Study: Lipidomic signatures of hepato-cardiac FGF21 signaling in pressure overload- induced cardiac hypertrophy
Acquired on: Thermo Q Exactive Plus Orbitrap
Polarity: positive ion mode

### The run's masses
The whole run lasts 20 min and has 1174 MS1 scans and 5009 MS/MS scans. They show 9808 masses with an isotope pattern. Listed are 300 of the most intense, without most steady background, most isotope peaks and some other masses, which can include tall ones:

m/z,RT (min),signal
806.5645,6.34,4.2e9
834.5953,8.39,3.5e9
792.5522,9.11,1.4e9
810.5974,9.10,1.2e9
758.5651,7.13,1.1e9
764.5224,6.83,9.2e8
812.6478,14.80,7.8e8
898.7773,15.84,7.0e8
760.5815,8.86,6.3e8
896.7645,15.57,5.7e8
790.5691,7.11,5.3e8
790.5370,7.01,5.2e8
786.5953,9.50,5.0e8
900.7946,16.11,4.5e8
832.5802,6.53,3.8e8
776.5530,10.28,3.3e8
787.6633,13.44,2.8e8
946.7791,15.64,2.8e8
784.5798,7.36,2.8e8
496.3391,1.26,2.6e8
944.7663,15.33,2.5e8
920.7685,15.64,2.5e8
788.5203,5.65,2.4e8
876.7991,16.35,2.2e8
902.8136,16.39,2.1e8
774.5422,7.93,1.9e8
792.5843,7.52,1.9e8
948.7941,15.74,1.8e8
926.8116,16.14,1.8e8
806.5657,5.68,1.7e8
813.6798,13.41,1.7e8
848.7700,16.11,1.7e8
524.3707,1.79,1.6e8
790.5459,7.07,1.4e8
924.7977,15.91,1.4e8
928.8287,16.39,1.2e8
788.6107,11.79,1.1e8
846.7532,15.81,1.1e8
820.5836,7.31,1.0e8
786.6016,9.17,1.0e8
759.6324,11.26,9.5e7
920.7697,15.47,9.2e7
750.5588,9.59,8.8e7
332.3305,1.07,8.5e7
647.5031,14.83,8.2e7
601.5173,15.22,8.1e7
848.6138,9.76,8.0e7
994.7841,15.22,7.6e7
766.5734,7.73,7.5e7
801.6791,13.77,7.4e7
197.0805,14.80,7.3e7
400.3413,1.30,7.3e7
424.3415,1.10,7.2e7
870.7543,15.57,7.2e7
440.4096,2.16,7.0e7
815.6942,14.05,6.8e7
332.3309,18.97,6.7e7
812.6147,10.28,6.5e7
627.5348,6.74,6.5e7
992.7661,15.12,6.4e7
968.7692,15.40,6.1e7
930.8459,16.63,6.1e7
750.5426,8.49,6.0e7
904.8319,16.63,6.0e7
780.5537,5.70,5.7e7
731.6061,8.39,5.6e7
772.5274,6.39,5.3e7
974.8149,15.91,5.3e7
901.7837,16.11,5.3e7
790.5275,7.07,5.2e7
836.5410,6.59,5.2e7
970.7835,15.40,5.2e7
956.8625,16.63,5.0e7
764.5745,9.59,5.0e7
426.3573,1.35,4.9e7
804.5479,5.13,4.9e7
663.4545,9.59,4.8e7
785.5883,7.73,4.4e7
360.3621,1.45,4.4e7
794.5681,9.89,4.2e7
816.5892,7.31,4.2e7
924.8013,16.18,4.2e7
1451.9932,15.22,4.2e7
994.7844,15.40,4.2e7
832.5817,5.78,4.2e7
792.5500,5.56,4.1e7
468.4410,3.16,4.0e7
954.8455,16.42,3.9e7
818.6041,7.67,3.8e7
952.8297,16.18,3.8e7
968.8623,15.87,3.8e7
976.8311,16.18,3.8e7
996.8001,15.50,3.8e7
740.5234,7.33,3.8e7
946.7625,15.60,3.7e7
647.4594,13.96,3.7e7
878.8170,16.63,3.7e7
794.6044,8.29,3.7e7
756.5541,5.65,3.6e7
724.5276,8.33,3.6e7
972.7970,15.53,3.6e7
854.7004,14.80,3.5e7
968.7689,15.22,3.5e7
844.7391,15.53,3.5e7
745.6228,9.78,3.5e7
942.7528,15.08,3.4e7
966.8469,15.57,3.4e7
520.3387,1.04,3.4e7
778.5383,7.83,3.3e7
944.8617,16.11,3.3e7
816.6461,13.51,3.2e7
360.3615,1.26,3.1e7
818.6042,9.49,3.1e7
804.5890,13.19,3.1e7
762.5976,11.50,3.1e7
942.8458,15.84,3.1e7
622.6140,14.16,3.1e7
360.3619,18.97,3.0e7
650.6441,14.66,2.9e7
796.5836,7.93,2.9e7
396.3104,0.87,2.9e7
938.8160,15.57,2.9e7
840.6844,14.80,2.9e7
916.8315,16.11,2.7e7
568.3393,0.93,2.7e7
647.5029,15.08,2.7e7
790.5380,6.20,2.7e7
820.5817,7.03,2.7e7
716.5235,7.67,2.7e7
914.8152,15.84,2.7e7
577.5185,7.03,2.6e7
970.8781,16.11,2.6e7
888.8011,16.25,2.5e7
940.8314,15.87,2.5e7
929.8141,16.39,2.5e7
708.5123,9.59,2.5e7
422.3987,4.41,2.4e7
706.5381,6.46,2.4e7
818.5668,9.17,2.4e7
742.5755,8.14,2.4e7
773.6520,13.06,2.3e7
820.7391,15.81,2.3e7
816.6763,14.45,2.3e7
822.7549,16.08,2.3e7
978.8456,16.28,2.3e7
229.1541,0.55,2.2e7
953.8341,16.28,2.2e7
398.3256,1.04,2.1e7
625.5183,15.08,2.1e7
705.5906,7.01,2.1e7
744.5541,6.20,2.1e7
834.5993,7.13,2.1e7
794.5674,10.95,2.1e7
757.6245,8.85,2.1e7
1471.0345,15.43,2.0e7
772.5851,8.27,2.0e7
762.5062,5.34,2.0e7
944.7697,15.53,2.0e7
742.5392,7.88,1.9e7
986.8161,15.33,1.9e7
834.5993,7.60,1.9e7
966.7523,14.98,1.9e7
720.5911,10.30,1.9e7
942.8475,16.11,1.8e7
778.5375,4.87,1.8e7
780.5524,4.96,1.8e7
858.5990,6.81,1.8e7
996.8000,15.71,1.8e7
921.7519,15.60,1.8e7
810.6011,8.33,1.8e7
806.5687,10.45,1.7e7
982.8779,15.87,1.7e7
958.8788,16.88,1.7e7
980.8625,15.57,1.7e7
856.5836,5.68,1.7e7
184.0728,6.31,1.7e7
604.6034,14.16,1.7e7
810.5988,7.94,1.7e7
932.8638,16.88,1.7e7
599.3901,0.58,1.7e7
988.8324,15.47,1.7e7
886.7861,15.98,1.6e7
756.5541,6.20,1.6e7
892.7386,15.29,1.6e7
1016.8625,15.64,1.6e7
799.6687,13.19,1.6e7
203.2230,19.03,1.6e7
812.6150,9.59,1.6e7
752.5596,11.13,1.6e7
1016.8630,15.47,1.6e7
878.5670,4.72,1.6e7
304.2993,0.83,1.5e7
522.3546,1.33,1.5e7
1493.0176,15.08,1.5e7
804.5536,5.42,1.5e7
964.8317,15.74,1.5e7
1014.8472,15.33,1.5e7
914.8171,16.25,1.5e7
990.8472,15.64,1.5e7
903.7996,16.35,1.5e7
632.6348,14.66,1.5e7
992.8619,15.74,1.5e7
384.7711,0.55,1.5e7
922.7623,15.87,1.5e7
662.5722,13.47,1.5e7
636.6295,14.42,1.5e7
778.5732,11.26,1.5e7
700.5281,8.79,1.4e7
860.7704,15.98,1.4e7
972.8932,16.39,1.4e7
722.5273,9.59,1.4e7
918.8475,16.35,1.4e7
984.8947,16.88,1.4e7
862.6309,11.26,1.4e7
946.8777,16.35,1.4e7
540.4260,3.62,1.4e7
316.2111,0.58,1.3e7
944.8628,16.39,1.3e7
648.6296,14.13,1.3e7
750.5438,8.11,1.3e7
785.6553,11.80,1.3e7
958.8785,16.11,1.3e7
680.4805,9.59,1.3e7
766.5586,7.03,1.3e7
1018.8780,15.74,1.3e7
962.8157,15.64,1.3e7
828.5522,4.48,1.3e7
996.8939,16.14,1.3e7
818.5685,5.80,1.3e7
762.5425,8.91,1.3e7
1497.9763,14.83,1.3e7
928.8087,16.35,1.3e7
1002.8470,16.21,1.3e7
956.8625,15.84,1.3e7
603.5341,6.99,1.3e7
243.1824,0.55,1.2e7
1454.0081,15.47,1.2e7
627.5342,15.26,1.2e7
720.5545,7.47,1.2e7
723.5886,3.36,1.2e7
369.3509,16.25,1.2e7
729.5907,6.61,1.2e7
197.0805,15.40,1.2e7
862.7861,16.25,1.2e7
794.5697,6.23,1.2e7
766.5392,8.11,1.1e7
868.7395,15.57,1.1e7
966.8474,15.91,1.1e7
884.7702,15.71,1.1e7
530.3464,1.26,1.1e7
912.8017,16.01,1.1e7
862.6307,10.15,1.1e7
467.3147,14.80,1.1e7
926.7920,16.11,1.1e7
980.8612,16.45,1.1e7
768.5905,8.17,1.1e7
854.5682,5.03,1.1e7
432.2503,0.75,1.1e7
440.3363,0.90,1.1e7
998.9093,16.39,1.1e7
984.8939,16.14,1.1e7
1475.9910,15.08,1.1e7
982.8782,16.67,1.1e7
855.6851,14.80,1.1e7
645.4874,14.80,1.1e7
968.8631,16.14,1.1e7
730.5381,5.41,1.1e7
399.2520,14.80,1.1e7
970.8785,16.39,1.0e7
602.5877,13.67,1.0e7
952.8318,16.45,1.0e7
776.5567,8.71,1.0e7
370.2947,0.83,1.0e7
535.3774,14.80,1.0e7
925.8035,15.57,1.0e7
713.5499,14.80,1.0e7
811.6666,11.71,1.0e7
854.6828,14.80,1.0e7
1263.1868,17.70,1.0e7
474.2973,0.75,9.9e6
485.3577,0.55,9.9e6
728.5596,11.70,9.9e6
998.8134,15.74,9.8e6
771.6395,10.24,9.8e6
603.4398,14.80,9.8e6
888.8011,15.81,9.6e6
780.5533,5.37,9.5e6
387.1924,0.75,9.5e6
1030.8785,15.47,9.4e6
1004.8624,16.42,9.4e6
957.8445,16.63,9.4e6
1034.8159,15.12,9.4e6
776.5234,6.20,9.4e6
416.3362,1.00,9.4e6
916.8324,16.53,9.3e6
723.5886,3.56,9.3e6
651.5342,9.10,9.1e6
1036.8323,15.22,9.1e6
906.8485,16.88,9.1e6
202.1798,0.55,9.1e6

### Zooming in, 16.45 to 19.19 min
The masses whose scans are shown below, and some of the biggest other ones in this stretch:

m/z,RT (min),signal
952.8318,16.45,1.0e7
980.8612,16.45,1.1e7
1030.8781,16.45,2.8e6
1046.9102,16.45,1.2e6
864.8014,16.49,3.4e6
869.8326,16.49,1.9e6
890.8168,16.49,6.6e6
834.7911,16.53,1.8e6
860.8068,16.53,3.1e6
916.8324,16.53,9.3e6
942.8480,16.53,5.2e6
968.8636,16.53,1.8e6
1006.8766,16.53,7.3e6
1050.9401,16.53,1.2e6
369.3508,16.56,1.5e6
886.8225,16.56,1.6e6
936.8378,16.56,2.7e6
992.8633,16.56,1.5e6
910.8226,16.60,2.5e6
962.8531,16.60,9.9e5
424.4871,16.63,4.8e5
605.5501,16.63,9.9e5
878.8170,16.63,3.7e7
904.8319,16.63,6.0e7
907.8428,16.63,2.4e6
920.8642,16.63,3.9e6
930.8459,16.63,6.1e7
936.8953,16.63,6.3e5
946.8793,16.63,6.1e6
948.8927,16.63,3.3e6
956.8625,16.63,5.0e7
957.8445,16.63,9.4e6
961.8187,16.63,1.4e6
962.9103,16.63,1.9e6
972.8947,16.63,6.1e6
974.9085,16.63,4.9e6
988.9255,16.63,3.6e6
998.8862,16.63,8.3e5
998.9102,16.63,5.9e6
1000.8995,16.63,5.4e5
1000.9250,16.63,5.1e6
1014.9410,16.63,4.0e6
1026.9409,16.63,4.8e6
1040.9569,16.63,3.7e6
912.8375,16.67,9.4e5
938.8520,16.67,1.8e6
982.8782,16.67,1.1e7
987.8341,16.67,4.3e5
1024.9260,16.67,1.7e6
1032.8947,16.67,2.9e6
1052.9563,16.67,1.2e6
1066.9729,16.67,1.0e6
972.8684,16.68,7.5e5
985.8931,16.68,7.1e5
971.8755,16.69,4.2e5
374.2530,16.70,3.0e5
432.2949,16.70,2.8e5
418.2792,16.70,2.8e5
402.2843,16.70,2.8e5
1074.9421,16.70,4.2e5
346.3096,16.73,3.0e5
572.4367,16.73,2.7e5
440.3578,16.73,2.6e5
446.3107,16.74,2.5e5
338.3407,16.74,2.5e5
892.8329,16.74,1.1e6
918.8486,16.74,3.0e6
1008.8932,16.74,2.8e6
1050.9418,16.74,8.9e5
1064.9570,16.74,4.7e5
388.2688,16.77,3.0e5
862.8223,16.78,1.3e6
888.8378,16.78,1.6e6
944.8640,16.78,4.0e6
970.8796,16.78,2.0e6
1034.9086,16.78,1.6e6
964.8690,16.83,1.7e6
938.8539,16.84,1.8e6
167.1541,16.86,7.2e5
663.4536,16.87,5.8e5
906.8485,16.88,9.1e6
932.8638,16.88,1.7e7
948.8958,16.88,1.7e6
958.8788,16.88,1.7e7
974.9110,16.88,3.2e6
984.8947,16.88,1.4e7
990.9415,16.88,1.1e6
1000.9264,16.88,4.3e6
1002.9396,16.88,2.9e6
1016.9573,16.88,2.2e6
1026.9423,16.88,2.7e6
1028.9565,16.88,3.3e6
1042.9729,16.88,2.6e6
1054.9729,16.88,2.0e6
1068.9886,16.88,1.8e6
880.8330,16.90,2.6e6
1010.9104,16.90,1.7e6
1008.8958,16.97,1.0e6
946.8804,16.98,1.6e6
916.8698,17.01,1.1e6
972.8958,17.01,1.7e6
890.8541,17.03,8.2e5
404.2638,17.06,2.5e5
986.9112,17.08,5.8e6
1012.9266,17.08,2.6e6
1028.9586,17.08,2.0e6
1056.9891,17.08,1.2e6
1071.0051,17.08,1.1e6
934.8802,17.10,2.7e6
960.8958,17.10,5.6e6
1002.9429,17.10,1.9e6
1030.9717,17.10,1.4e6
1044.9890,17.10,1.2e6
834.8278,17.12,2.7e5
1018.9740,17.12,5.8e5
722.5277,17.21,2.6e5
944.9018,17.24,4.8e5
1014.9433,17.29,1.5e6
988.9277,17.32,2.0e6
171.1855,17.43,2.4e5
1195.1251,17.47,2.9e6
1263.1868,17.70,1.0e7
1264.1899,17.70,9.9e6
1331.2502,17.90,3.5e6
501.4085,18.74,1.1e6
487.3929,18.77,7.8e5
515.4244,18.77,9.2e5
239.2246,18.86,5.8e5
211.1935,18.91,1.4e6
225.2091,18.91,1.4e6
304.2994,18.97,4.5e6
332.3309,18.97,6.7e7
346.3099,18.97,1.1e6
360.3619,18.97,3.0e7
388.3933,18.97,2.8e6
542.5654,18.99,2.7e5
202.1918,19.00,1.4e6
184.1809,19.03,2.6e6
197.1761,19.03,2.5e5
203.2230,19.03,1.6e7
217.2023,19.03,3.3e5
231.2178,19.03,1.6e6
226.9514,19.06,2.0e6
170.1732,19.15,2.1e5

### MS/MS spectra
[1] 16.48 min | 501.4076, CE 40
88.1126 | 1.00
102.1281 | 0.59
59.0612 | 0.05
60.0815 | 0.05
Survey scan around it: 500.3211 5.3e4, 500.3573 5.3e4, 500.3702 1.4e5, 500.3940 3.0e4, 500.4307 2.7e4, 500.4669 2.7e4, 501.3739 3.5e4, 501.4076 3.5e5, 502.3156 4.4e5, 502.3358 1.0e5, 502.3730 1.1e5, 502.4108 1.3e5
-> Ion formula probably C24H57N2O8+. This ion alone may not settle the call. Estimated probability 0.74.

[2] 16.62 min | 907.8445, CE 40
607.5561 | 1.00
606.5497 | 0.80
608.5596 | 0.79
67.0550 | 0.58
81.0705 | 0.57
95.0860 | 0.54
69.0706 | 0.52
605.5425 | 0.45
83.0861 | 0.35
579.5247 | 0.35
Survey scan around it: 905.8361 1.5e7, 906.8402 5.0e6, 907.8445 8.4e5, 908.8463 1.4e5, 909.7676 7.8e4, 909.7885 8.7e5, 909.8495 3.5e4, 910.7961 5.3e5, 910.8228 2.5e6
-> Composition C56H111N2O6+; not identified further. This ion alone may not settle the call. Estimated probability 0.98.

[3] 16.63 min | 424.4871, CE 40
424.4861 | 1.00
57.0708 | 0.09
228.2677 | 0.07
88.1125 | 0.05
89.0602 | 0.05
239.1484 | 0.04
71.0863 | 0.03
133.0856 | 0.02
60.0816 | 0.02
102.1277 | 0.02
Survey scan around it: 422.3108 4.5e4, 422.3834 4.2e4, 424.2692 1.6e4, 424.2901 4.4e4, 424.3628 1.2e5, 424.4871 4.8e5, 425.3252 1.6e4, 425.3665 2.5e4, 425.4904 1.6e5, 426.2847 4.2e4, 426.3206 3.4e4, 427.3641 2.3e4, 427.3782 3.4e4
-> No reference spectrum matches. No formula scored well. Low-mass fragments fit 89.0602 C4H9O2+, 88.1125 C5H14N+, 71.0863 C5H11+, 60.0816 C3H10N+, 57.0708 C4H9+. Possible markers: 89.0602 (polyethylene glycol unit).

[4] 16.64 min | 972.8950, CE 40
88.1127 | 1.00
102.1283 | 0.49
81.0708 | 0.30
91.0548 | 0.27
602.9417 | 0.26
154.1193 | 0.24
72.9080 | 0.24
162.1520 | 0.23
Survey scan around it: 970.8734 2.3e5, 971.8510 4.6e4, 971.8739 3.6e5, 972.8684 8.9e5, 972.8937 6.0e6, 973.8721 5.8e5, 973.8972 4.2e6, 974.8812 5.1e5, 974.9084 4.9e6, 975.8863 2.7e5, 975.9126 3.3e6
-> Peaks explained: 91.0548 C7H7+, 81.0708 C6H9+. Ion formula probably C62H118NO6+. Estimated probability 0.84. Class: Glycerolipids.

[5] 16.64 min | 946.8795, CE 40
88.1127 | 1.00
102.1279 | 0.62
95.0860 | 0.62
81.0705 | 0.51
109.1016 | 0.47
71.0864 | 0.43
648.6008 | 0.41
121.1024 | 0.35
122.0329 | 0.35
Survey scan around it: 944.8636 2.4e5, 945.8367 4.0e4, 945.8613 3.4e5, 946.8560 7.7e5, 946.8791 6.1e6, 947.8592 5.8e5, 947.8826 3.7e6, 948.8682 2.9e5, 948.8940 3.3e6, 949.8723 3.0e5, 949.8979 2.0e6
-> Fragment formulas: 95.0860 C7H11+, 81.0705 C6H9+. Ion formula probably C60H116NO6+. Estimated probability 0.76.

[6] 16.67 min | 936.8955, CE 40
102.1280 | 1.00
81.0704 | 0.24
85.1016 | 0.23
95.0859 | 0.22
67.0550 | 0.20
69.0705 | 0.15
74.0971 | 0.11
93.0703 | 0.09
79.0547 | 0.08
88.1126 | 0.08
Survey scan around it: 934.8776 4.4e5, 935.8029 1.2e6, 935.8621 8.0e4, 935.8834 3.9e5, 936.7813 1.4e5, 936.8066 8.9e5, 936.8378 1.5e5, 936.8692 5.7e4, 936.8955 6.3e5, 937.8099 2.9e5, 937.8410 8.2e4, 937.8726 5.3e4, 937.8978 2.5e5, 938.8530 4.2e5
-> Fragments: 95.0859 C7H11+, 93.0703 C7H9+, 85.1016 C6H13+, 81.0704 C6H9+, 69.0705 C5H9+, 67.0550 C5H7+. Ion formula probably C59H118NO6+. Estimated probability 0.52. The spectrum may be mixed.

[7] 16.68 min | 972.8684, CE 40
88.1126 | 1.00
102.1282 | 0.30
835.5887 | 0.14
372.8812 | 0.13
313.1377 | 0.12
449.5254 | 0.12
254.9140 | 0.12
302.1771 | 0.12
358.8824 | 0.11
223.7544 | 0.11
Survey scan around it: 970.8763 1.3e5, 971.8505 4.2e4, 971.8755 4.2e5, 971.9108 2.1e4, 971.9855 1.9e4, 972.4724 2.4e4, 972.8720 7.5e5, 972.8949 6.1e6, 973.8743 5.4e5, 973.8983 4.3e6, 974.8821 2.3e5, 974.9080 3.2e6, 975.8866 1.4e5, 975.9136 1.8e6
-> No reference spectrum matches. No formula scored well. Low-mass fragments fit 102.1282 C6H16N+, 88.1126 C5H14N+. The spectrum may be mixed.

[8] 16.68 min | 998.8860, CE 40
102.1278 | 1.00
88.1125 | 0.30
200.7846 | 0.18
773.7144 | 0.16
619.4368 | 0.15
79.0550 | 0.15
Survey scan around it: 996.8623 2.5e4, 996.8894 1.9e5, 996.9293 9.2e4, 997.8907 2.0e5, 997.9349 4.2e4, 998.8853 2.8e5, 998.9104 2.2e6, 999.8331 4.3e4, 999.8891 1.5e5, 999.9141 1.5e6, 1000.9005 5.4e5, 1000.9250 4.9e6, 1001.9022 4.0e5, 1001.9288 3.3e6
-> Ion formula probably C64H118NO6+. The selected precursor is its M+2 isotope peak. Estimated probability 0.55. The spectrum may be mixed.

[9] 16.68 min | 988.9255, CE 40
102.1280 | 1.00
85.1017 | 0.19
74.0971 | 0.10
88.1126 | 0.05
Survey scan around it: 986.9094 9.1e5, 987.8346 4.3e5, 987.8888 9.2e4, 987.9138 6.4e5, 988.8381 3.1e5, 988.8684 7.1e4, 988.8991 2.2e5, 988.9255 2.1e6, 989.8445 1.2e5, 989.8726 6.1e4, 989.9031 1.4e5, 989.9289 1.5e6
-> Ion formula probably C63H122NO6+. Estimated probability 0.84.

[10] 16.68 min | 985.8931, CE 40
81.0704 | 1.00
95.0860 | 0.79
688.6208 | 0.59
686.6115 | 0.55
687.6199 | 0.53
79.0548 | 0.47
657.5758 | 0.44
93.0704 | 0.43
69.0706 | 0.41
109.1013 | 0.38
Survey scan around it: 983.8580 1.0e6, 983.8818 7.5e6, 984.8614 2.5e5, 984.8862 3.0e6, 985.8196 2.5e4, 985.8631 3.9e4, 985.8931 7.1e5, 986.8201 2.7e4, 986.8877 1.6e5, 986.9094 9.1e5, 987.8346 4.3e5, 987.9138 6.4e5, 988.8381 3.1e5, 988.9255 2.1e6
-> Ion formula probably C62H117N2O6+. This ion alone may not settle the call. Estimated probability 0.74.

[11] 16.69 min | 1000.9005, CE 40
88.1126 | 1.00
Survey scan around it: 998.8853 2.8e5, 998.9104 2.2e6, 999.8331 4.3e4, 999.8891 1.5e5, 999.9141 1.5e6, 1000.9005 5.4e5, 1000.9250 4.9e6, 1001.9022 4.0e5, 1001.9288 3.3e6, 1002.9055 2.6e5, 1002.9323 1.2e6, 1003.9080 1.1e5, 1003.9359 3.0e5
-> Ion formula probably C64H120NO6+. The selected precursor is its M+2 isotope peak. Estimated probability 0.56. The spectrum may be mixed.

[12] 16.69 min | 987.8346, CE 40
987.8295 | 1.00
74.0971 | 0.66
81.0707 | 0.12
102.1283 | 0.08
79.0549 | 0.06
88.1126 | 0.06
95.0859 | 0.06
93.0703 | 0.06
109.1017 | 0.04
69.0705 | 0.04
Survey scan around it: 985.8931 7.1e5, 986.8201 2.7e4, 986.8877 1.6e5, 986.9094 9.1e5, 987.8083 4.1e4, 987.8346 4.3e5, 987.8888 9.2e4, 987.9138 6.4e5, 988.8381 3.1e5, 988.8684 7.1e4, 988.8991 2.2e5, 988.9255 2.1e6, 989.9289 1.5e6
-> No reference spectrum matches. No formula scored well. Low-mass fragments fit 102.1283 C6H16N+, 88.1126 C5H14N+, 81.0707 C6H9+, 79.0549 C6H7+, 74.0971 C4H12N+. The spectrum may be mixed.

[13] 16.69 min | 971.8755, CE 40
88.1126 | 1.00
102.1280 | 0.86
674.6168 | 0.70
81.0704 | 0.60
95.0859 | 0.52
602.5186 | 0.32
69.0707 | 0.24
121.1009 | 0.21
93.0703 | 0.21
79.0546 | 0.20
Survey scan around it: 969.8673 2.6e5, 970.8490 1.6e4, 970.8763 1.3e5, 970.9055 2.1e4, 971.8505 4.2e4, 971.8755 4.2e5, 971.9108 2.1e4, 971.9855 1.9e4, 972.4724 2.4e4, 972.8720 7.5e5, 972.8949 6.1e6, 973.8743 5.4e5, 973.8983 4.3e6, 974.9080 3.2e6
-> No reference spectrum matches. No formula scored well. Low-mass fragments fit 102.1280 C6H16N+, 95.0859 C7H11+, 88.1126 C5H14N+, 81.0704 C6H9+, 69.0707 C5H9+.

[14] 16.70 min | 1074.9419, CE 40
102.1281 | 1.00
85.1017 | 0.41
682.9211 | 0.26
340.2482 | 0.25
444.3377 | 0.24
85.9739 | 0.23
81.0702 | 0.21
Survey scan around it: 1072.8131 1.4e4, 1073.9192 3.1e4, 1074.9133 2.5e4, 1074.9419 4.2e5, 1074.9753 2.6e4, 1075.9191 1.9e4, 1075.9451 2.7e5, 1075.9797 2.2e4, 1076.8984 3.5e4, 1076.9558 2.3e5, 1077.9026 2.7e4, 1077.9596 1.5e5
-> Assigned product ions: 340.2482 C19H34NO4+, 85.1017 C6H13+, 81.0702 C6H9+. Ion formula probably C70H124NO6+. Estimated probability 0.59.

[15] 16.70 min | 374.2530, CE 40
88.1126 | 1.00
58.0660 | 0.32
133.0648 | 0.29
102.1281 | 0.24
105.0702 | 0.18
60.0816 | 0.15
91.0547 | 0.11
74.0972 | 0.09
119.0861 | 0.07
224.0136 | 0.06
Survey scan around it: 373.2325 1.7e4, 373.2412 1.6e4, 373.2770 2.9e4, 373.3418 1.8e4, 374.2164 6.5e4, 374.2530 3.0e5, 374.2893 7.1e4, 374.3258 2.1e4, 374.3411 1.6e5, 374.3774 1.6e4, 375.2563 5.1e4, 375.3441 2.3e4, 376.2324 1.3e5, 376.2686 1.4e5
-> Fragment formulas: 133.0648 C9H9O+, 102.1281 C6H16N+, 88.1126 C5H14N+, 58.0660 C3H8N+. Ion formula probably C19H36NO6+. Estimated probability 0.73. The spectrum may be mixed.

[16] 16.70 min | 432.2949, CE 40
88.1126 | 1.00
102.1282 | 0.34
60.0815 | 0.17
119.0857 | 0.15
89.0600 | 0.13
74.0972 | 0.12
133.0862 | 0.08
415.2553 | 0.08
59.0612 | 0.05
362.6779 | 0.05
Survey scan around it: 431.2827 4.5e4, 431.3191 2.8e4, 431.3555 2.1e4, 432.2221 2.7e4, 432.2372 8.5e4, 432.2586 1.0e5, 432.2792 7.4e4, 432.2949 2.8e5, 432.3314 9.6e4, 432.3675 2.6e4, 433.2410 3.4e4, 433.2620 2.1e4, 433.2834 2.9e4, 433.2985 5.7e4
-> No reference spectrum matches. Ranked ion formulas (unconfirmed): C22H42NO7+, score 0.76. Assuming C22H42NO7+: peaks explained: 119.0857 C9H11+, 102.1282 C6H16N+, 89.0600 C4H9O2+, 88.1126 C5H14N+, 74.0972 C4H12N+, 60.0815 C3H10N+. The spectrum may be mixed.

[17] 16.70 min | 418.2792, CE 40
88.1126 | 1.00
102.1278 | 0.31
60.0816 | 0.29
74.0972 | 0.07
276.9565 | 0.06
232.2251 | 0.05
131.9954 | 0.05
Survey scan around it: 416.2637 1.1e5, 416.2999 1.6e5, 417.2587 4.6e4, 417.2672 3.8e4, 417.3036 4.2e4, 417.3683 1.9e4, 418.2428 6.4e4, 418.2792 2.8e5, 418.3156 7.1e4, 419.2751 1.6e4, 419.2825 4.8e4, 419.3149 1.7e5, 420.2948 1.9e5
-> Fragment formulas: 102.1278 C6H16N+, 88.1126 C5H14N+, 74.0972 C4H12N+, 60.0816 C3H10N+. Ion formula probably C21H40NO7+. Estimated probability 0.52.

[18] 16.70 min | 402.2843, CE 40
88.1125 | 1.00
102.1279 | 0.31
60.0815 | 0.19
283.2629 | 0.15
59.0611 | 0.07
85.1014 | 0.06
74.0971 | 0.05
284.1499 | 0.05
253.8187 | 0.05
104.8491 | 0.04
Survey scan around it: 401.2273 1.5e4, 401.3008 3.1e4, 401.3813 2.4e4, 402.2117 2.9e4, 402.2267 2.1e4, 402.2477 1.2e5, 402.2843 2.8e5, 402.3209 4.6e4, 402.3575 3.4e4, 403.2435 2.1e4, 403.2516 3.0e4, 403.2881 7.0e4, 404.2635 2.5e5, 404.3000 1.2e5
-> Fragment formulas: 283.2629 C18H35O2+, 102.1279 C6H16N+, 88.1125 C5H14N+, 85.1014 C6H13+, 74.0971 C4H12N+, 60.0815 C3H10N+. Ion formula probably C21H40NO6+. Estimated probability 0.72.

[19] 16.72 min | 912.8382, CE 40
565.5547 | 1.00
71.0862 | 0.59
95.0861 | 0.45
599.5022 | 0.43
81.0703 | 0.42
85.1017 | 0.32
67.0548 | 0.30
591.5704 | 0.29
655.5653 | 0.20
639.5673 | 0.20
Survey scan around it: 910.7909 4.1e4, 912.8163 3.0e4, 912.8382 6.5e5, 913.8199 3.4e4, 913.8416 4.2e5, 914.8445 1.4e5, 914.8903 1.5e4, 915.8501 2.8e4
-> Fragments: 565.5547 C37H73O3+, 71.0862 C5H11+. Ion formula probably C59H110NO5+. Estimated probability 0.50.

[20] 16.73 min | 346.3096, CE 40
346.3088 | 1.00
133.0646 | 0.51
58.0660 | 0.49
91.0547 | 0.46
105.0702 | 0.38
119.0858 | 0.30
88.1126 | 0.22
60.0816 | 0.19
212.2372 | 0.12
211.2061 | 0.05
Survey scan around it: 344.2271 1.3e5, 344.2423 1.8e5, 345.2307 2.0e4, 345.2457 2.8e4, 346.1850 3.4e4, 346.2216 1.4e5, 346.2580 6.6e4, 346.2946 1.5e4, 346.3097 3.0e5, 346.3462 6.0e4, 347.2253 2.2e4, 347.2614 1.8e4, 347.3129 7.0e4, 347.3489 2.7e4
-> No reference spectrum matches. Ranked ion formulas (unconfirmed): C23H40NO+, score 0.93. The first would be C23H39NO as [M+H]+. Assuming C23H40NO+: assigned ions: 133.0646 C9H9O+, 105.0702 C8H9+, 91.0547 C7H7+, 58.0660 C3H8N+. The spectrum may be mixed.

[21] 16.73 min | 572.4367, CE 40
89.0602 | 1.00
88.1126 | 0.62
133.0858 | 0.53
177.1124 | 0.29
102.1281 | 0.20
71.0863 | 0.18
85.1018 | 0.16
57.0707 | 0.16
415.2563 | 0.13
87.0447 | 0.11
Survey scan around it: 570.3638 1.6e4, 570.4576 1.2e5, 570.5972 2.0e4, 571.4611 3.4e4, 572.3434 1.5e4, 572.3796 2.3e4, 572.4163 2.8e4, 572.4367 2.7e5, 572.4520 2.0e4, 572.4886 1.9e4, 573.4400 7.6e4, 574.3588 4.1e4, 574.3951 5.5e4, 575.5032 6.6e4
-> Composition C28H62NO10+; not identified further. Estimated probability 0.98. Class: Organooxygen compounds. This scan alone may not settle the call.

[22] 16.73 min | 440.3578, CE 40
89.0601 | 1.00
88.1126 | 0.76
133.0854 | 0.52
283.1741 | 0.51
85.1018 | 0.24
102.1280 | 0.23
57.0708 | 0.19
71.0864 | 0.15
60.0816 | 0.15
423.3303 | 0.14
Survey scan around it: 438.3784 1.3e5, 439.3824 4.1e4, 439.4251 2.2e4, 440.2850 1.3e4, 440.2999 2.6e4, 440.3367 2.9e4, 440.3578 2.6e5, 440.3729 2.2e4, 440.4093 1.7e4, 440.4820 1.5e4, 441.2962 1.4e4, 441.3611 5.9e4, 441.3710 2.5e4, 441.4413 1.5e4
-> Assigned product ions: 423.3303 C22H47O7+, 133.0854 C6H13O3+, 89.0601 C4H9O2+, 85.1018 C6H13+, 71.0864 C5H11+, 57.0708 C4H9+. Ion formula probably C22H50NO7+. Estimated probability 0.87. Class: Organooxygen compounds.

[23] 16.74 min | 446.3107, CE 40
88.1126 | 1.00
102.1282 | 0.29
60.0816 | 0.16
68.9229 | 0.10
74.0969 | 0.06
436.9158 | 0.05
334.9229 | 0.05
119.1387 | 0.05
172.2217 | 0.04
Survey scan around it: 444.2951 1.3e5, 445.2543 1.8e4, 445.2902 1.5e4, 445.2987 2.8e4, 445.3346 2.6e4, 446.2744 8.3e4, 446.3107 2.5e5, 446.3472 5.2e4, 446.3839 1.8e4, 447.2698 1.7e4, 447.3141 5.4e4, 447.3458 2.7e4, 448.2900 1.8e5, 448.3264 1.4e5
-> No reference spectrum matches. Ranked ion formulas (unconfirmed): C23H44NO7+, score 0.66. Assuming C23H44NO7+: fragments: 102.1282 C6H16N+, 88.1126 C5H14N+.

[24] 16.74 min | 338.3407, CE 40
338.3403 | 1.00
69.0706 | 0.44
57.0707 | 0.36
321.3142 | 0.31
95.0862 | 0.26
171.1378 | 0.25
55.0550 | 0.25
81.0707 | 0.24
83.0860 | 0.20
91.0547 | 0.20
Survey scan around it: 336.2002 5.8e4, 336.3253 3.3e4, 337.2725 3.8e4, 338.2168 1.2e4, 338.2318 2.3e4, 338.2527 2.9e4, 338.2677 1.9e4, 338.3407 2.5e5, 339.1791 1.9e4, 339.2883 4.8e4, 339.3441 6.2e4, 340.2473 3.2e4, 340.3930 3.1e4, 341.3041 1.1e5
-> Peaks explained: 321.3142 C22H41O+, 95.0862 C7H11+, 69.0706 C5H9+, 57.0707 C4H9+. Ion C22H44NO+, likely [M+H]+ of C22H43NO; structure open. Estimated probability 0.89. Class: Fatty Acyls.

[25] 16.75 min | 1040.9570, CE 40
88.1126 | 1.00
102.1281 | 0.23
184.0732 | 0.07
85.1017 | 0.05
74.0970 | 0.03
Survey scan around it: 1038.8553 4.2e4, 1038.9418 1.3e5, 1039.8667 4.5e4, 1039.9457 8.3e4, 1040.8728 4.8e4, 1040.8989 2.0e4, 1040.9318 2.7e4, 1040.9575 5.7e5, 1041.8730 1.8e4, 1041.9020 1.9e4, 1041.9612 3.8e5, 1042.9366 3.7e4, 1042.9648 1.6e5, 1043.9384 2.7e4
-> Ion formula probably C67H126NO6+. Estimated probability 0.87.

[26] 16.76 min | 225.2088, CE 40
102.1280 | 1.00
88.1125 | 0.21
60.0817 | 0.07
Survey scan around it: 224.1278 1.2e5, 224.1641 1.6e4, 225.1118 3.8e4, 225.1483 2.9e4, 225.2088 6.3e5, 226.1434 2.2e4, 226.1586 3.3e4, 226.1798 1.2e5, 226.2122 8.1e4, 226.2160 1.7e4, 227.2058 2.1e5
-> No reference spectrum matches. No formula scored well. Low-mass fragments fit 102.1280 C6H16N+, 88.1125 C5H14N+, 60.0817 C3H10N+.

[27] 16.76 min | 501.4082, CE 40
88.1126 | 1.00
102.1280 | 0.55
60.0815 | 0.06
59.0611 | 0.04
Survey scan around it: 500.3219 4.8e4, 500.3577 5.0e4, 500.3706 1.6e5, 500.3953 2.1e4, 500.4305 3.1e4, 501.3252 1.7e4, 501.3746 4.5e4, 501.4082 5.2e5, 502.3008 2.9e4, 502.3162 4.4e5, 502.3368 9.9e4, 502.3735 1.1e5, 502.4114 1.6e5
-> Ion formula probably C24H57N2O8+. This ion alone may not settle the call. Estimated probability 0.64.

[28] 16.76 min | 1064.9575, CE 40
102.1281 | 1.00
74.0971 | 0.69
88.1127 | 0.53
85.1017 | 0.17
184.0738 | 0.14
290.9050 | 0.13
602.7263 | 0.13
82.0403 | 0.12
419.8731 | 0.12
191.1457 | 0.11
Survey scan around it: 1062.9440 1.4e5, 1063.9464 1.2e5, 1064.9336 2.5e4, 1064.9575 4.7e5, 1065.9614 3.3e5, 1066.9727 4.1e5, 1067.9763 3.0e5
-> Ion formula probably C69H126NO6+. Estimated probability 0.73.

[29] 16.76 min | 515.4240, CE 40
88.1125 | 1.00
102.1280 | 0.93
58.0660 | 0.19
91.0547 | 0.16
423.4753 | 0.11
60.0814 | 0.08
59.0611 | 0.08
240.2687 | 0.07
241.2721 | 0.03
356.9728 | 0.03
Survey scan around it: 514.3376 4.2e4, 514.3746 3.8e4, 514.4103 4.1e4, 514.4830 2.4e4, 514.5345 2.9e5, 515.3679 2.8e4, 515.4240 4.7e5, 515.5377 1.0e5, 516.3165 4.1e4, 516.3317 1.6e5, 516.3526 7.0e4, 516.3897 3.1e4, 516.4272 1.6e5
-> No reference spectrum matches. Ranked ion formulas (unconfirmed): C29H59N2O3S+, score 0.41. Low-mass fragments fit 102.1280 C6H16N+, 91.0547 C7H7+, 88.1125 C5H14N+, 60.0814 C3H10N+, 58.0660 C3H8N+. Possible markers: 91.0547 (benzyl or tropylium).

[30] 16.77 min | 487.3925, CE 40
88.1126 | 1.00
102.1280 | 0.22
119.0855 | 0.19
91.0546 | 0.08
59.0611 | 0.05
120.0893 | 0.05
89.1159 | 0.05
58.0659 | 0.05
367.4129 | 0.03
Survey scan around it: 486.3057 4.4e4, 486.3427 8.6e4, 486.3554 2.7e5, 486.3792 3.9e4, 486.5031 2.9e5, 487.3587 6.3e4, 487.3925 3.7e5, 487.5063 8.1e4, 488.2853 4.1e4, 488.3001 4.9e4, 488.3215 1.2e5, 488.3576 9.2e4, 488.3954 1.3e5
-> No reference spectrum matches. Ranked ion formulas (unconfirmed): C27H55N2O3S+, score 0.47. Low-mass fragments fit 119.0855 C9H11+, 102.1280 C6H16N+, 91.0546 C7H7+, 88.1126 C5H14N+, 59.0611 C2H7N2+.

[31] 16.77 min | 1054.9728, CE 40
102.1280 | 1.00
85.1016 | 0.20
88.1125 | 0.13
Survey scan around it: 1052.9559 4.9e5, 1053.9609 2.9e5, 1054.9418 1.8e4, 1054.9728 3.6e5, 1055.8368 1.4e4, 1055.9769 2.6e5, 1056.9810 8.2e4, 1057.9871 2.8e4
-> Ion formula probably C68H128NO6+. Estimated probability 0.83.

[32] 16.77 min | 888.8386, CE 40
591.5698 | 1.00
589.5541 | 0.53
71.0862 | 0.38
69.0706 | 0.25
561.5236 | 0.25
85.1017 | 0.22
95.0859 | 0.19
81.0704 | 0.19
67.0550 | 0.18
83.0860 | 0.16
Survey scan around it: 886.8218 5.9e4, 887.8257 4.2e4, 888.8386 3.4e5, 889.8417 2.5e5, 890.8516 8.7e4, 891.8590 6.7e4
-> Fragment formulas: 591.5698 C39H75O3+, 589.5541 C39H73O3+. Ion formula probably C57H110NO5+.

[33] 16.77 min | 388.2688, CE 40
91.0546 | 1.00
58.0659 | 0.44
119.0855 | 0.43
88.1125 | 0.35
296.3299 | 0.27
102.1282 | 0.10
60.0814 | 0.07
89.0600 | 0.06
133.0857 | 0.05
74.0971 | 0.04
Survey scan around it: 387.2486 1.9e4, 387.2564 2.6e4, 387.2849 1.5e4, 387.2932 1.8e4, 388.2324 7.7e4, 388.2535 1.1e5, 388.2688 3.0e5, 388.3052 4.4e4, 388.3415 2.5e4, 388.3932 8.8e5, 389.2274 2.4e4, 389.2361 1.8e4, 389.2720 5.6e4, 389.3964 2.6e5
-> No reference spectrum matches. Ranked ion formulas (unconfirmed): C20H38NO6+, score 0.79. Assuming C20H38NO6+: assigned ions: 119.0855 C9H11+, 102.1282 C6H16N+, 91.0546 C7H7+, 88.1125 C5H14N+, 60.0814 C3H10N+, 58.0659 C3H8N+. The spectrum may be mixed.

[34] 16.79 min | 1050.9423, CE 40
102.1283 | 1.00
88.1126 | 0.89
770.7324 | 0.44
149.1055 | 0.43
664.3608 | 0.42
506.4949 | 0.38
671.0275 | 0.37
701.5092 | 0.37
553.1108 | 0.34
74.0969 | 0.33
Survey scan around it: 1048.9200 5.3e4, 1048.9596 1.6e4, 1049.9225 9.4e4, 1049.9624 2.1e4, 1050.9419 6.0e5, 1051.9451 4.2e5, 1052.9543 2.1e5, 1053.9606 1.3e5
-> Ion formula probably C68H124NO6+. This scan alone may not settle the call. Estimated probability 0.70.

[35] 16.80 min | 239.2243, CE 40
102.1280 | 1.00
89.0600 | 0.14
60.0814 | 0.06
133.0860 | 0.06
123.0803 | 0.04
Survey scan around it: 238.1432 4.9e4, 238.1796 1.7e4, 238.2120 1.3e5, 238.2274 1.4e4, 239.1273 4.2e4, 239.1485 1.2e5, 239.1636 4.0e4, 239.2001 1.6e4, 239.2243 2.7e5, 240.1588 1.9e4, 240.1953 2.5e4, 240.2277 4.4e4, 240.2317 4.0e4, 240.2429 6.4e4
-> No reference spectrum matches. Ranked ion formulas (unconfirmed): C13H27N4+, score 0.09. Low-mass fragments fit 102.1280 C6H16N+, 60.0814 C3H10N+.

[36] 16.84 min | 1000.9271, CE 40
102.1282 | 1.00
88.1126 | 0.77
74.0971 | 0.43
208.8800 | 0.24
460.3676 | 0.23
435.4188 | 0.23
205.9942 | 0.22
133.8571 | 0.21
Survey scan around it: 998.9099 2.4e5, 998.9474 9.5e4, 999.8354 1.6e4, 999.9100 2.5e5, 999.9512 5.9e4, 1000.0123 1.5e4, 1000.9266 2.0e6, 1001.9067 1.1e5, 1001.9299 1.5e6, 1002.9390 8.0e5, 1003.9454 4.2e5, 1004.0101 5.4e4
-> Assigned ions: 460.3676 C25H50NO6+, 435.4188 C29H55O2+. Ion formula probably C64H122NO6+. Estimated probability 0.72.

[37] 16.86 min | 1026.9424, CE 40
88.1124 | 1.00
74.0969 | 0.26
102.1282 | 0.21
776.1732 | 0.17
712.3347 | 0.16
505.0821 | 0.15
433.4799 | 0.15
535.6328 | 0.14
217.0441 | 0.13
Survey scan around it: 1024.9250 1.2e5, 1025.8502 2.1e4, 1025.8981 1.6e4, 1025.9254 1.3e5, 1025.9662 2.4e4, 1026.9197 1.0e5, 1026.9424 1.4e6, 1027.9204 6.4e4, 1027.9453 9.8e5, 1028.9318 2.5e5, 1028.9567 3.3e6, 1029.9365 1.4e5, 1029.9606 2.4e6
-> Ion formula probably C66H124NO6+. Estimated probability 0.61.

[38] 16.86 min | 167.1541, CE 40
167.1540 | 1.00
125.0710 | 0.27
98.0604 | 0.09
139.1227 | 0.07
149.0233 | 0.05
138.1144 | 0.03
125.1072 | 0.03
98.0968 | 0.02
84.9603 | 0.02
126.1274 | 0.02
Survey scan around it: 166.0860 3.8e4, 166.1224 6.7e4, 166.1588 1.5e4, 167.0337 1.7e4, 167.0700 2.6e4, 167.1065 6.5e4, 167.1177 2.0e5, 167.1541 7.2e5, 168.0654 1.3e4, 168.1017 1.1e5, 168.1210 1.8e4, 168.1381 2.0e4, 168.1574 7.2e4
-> Fragments: 139.1227 C8H15N2+, 125.1072 C7H13N2+. Ion formula probably C10H19N2+.

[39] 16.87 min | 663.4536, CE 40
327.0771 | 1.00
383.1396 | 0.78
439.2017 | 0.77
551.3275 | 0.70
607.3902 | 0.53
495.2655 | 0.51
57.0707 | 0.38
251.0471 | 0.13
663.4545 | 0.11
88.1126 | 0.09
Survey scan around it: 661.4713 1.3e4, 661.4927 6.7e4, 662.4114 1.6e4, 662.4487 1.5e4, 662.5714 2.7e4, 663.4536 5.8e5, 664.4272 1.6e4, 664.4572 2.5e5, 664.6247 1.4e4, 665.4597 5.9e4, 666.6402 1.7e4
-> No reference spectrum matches. No formula scored well. Low-mass fragments fit 88.1126 C5H14N+, 57.0707 C4H9+.

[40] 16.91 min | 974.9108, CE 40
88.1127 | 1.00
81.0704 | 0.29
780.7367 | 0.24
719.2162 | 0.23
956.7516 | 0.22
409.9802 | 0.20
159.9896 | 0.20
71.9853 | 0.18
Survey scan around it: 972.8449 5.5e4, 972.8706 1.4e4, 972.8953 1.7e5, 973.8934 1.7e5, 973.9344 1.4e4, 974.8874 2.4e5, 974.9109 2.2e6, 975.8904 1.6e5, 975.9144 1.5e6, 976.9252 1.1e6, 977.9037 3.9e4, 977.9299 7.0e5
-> Ion formula probably C62H120NO6+. Estimated probability 0.74.

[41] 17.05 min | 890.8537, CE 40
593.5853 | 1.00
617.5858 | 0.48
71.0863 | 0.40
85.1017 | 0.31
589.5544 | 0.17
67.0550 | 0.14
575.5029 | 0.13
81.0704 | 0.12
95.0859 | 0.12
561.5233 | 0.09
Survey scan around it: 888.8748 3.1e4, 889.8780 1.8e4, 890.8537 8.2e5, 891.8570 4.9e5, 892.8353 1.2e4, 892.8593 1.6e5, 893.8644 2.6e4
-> Fragment formulas: 617.5858 C41H77O3+, 593.5853 C39H77O3+, 71.0863 C5H11+. Ion formula probably C57H112NO5+.

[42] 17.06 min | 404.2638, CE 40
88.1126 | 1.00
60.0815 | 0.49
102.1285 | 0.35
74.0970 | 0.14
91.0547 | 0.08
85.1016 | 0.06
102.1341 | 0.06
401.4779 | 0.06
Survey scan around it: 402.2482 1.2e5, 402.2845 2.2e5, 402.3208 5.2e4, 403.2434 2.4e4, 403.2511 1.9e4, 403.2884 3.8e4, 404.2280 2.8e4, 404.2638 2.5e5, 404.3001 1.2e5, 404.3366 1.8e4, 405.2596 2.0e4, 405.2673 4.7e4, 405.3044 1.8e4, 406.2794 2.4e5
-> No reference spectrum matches. Ranked ion formulas (unconfirmed): C20H38NO7+, score 0.84. Assuming C20H38NO7+: assigned product ions: 102.1285 C6H16N+, 91.0547 C7H7+, 88.1126 C5H14N+, 85.1016 C6H13+, 74.0970 C4H12N+, 60.0815 C3H10N+.

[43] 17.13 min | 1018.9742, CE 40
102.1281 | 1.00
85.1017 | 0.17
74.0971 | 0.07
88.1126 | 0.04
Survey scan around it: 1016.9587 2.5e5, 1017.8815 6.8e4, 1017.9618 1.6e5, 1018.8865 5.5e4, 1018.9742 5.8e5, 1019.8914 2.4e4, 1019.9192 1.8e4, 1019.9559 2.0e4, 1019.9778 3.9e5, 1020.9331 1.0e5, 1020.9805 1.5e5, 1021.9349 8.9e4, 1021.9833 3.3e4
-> Ion formula probably C65H128NO6+. Estimated probability 0.88. Class: Glycerolipids.

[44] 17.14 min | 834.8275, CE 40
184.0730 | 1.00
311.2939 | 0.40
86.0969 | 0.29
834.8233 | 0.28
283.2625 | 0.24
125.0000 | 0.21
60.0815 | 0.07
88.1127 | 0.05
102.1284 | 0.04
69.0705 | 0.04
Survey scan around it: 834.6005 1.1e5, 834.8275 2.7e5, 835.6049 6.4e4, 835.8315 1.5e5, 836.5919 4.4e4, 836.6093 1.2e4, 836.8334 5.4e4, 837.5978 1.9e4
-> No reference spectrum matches. No formula scored well. Low-mass fragments fit 88.1127 C5H14N+, 86.0969 C5H12N+, 60.0815 C3H10N+.

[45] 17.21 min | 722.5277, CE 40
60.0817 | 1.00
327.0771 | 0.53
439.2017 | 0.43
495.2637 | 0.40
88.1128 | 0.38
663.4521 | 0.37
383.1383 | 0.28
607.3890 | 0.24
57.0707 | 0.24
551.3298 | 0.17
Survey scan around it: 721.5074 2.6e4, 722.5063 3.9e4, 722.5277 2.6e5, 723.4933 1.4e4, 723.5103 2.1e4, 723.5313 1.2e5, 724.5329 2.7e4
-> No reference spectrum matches. No formula scored well. Low-mass fragments fit 88.1128 C5H14N+, 60.0817 C3H10N+, 57.0707 C4H9+.

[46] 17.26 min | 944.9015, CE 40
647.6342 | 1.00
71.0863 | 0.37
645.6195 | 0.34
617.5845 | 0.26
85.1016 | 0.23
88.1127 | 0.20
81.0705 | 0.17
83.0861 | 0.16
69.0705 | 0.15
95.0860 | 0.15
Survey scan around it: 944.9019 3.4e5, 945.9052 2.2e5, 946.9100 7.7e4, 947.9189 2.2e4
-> Ion formula probably C61H118NO5+.

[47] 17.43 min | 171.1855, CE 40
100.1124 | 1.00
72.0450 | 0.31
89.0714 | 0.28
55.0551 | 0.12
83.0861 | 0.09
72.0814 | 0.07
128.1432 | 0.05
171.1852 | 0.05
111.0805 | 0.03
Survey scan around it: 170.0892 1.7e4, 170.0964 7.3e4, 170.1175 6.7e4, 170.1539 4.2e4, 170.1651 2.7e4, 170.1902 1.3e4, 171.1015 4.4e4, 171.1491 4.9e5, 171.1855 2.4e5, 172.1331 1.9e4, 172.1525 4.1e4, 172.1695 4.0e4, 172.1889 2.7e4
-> Peaks explained: 100.1124 C6H14N+, 83.0861 C6H11+, 72.0814 C4H10N+, 55.0551 C4H7+. Ion C10H23N2+, likely [M+H]+ of C10H22N2; structure open. Estimated probability 0.87. The spectrum may be mixed.

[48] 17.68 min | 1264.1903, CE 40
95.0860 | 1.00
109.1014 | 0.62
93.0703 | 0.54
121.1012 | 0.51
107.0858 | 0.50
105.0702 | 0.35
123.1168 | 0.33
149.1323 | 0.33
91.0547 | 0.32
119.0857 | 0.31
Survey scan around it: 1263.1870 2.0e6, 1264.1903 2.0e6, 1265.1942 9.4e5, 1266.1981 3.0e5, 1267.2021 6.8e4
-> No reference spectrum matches. No formula scored well. Low-mass fragments fit 121.1012 C9H13+, 109.1014 C8H13+, 107.0858 C8H11+, 95.0860 C7H11+, 93.0703 C7H9+.

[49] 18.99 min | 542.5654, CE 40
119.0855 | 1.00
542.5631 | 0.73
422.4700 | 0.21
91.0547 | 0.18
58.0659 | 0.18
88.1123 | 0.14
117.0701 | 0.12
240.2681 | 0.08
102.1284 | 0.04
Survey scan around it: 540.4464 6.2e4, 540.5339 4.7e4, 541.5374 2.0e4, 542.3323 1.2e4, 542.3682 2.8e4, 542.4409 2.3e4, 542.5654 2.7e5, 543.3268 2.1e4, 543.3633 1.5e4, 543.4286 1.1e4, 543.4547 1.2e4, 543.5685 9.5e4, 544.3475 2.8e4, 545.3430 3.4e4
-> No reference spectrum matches. Ranked ion formulas (unconfirmed): C38H72N+, score 0.86. Assuming C38H72N+: fragments: 119.0855 C9H11+, 91.0547 C7H7+.

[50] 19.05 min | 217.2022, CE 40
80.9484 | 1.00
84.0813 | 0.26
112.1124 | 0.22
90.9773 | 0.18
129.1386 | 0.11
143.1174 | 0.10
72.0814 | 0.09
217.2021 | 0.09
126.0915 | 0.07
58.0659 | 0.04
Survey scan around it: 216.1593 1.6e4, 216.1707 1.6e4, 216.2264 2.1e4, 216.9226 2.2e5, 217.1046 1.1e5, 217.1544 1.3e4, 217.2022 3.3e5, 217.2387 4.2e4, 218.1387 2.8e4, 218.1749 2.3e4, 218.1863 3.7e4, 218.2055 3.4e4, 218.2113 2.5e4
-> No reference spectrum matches. No formula scored well. Low-mass fragments fit 129.1386 C7H17N2+, 112.1124 C7H14N+, 84.0813 C5H10N+, 72.0814 C4H10N+. Possible markers: 84.0813 (lysine or pipecolate immonium). The spectrum may be mixed.

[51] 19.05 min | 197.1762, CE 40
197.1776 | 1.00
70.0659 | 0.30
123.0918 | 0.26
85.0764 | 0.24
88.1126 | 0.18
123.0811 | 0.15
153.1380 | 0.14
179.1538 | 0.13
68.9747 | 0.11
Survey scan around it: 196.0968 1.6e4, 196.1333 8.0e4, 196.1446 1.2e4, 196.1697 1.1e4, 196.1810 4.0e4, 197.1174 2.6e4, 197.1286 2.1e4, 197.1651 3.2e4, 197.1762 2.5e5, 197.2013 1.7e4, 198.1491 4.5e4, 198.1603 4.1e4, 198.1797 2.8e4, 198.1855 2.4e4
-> Ion formula probably C10H21N4+. Estimated probability 0.65.

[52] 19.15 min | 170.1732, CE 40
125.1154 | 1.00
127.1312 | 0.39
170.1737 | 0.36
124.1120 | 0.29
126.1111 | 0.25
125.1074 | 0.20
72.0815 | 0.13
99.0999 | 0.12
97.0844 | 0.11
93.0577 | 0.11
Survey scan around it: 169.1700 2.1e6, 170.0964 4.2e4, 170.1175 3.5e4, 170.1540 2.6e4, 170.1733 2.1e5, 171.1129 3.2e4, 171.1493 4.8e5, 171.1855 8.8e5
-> Composition C10H21N2+; not identified further. The selected precursor is its M+1 isotope peak.

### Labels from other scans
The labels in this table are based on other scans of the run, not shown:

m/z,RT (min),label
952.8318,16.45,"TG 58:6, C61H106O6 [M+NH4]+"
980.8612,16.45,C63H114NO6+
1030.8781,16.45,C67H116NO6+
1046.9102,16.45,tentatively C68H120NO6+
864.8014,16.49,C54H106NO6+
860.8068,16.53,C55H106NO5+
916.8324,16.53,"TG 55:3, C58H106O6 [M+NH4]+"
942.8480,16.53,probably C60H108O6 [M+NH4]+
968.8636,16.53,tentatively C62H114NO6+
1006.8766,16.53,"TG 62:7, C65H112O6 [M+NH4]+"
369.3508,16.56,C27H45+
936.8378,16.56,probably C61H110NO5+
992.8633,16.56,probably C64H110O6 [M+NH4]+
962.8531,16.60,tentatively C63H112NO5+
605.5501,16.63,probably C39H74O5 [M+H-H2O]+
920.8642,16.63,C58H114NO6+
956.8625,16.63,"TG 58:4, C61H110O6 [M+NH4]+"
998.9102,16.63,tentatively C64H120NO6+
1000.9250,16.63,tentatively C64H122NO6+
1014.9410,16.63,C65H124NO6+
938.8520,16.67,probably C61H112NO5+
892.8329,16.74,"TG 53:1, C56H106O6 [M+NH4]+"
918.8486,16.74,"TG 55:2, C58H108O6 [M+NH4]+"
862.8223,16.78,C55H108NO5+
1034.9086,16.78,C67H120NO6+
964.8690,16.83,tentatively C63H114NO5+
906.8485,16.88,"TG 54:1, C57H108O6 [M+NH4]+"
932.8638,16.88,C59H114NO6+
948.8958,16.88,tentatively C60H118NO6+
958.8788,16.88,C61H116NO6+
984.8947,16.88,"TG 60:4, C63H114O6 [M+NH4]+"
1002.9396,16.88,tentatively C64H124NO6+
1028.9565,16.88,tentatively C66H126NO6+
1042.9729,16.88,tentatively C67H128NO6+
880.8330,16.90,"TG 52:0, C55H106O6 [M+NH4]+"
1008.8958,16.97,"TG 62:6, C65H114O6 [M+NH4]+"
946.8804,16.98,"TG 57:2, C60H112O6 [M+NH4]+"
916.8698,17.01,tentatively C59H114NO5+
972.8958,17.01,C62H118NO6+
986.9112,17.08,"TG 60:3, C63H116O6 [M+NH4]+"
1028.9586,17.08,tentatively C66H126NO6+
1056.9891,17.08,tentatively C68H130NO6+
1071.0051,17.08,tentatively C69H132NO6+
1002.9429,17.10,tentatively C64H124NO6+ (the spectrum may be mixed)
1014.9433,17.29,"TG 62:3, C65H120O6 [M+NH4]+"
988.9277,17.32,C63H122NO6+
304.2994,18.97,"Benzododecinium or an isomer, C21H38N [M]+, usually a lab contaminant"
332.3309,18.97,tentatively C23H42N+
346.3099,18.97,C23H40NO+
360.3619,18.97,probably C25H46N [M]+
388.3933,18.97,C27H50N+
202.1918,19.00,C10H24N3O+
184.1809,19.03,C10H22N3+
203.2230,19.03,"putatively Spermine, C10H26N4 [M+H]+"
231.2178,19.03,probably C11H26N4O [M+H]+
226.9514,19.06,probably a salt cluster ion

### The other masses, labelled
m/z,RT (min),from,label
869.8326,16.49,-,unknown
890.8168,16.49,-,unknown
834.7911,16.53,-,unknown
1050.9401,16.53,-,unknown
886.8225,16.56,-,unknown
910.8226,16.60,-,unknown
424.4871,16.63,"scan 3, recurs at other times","unknown (perhaps background, or a peak's tail)"
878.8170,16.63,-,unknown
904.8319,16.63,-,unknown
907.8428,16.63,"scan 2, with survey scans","probably an isotope peak of 904.8319, and not the ion that its scan alone suggests"
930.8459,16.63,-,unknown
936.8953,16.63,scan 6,tentatively C59H118NO6+ (the spectrum may be mixed)
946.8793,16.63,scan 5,tentatively C60H116NO6+
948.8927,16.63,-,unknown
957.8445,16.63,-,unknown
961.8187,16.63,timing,probably [M+Na]+ of the molecule that gives 956.8625 (TG 58:4)
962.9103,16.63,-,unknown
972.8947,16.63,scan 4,tentatively C62H118NO6+
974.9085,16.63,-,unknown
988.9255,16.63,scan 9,tentatively C63H122NO6+
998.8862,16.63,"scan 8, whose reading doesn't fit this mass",unknown
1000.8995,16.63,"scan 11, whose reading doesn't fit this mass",unknown
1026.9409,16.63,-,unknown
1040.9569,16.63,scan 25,tentatively C67H126NO6+
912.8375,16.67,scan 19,tentatively C59H110NO5+
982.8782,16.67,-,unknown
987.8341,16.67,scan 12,unknown
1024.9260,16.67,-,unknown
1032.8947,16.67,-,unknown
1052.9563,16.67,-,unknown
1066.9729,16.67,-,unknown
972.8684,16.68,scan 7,unknown
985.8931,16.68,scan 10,tentatively C62H117N2O6+
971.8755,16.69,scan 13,unknown
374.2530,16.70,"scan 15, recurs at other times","tentatively C19H36NO6+ (the spectrum may be mixed) (perhaps background, or a peak's tail)"
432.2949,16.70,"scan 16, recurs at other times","unknown (perhaps background, or a peak's tail)"
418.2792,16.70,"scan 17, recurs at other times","tentatively C21H40NO7+ (perhaps background, or a peak's tail)"
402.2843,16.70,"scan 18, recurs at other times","tentatively C21H40NO6+ (perhaps background, or a peak's tail)"
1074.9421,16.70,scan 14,tentatively C70H124NO6+
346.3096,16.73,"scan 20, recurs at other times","unknown (perhaps background, or a peak's tail)"
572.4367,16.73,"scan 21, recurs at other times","probably C28H62NO10+ (perhaps background, or a peak's tail)"
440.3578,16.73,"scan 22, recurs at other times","tentatively C22H50NO7+ (perhaps background, or a peak's tail)"
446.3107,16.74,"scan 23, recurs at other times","unknown (perhaps background, or a peak's tail)"
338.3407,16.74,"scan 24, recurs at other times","probably C22H43NO [M+H]+ (perhaps background, or a peak's tail)"
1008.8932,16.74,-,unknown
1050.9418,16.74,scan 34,tentatively C68H124NO6+
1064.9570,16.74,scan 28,tentatively C69H126NO6+
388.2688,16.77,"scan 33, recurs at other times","unknown (perhaps background, or a peak's tail)"
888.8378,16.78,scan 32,tentatively C57H110NO5+
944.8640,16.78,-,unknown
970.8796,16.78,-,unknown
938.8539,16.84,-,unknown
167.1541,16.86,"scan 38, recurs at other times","tentatively C10H19N2+ (perhaps background, or a peak's tail)"
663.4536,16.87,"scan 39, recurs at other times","unknown (perhaps background, or a peak's tail)"
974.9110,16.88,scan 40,tentatively C62H120NO6+
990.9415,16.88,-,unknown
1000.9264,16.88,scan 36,tentatively C64H122NO6+
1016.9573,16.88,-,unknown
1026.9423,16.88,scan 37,tentatively C66H124NO6+
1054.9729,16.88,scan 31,tentatively C68H128NO6+
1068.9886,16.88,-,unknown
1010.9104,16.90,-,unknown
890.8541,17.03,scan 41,tentatively C57H112NO5+
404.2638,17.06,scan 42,unknown
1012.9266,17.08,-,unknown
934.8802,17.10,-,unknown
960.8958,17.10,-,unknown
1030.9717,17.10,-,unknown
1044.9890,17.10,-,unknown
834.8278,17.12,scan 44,unknown
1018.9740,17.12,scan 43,tentatively C65H128NO6+
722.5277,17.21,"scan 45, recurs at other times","unknown (perhaps background, or a peak's tail)"
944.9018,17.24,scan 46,tentatively C61H118NO5+
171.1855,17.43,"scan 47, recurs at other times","probably C10H22N2 [M+H]+ (the spectrum may be mixed) (perhaps background, or a peak's tail)"
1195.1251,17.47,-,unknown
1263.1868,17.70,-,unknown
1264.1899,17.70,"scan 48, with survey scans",probably an isotope peak of 1263.1868
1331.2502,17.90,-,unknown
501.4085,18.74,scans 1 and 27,tentatively C24H57N2O8+
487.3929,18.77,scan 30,unknown
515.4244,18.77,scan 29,unknown
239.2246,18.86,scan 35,unknown
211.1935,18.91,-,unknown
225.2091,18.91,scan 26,unknown
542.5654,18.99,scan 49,unknown
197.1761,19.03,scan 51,tentatively C10H21N4+
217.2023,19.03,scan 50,unknown
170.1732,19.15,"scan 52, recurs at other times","perhaps an isotope peak of C10H21N2+ (perhaps background, or a peak's tail)"

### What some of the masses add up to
- At 16.63 min, 2 masses probably come from one molecule, TG 58:4 (C61H110O6): 956.8625 [M+NH4]+ and 961.8187 [M+Na]+.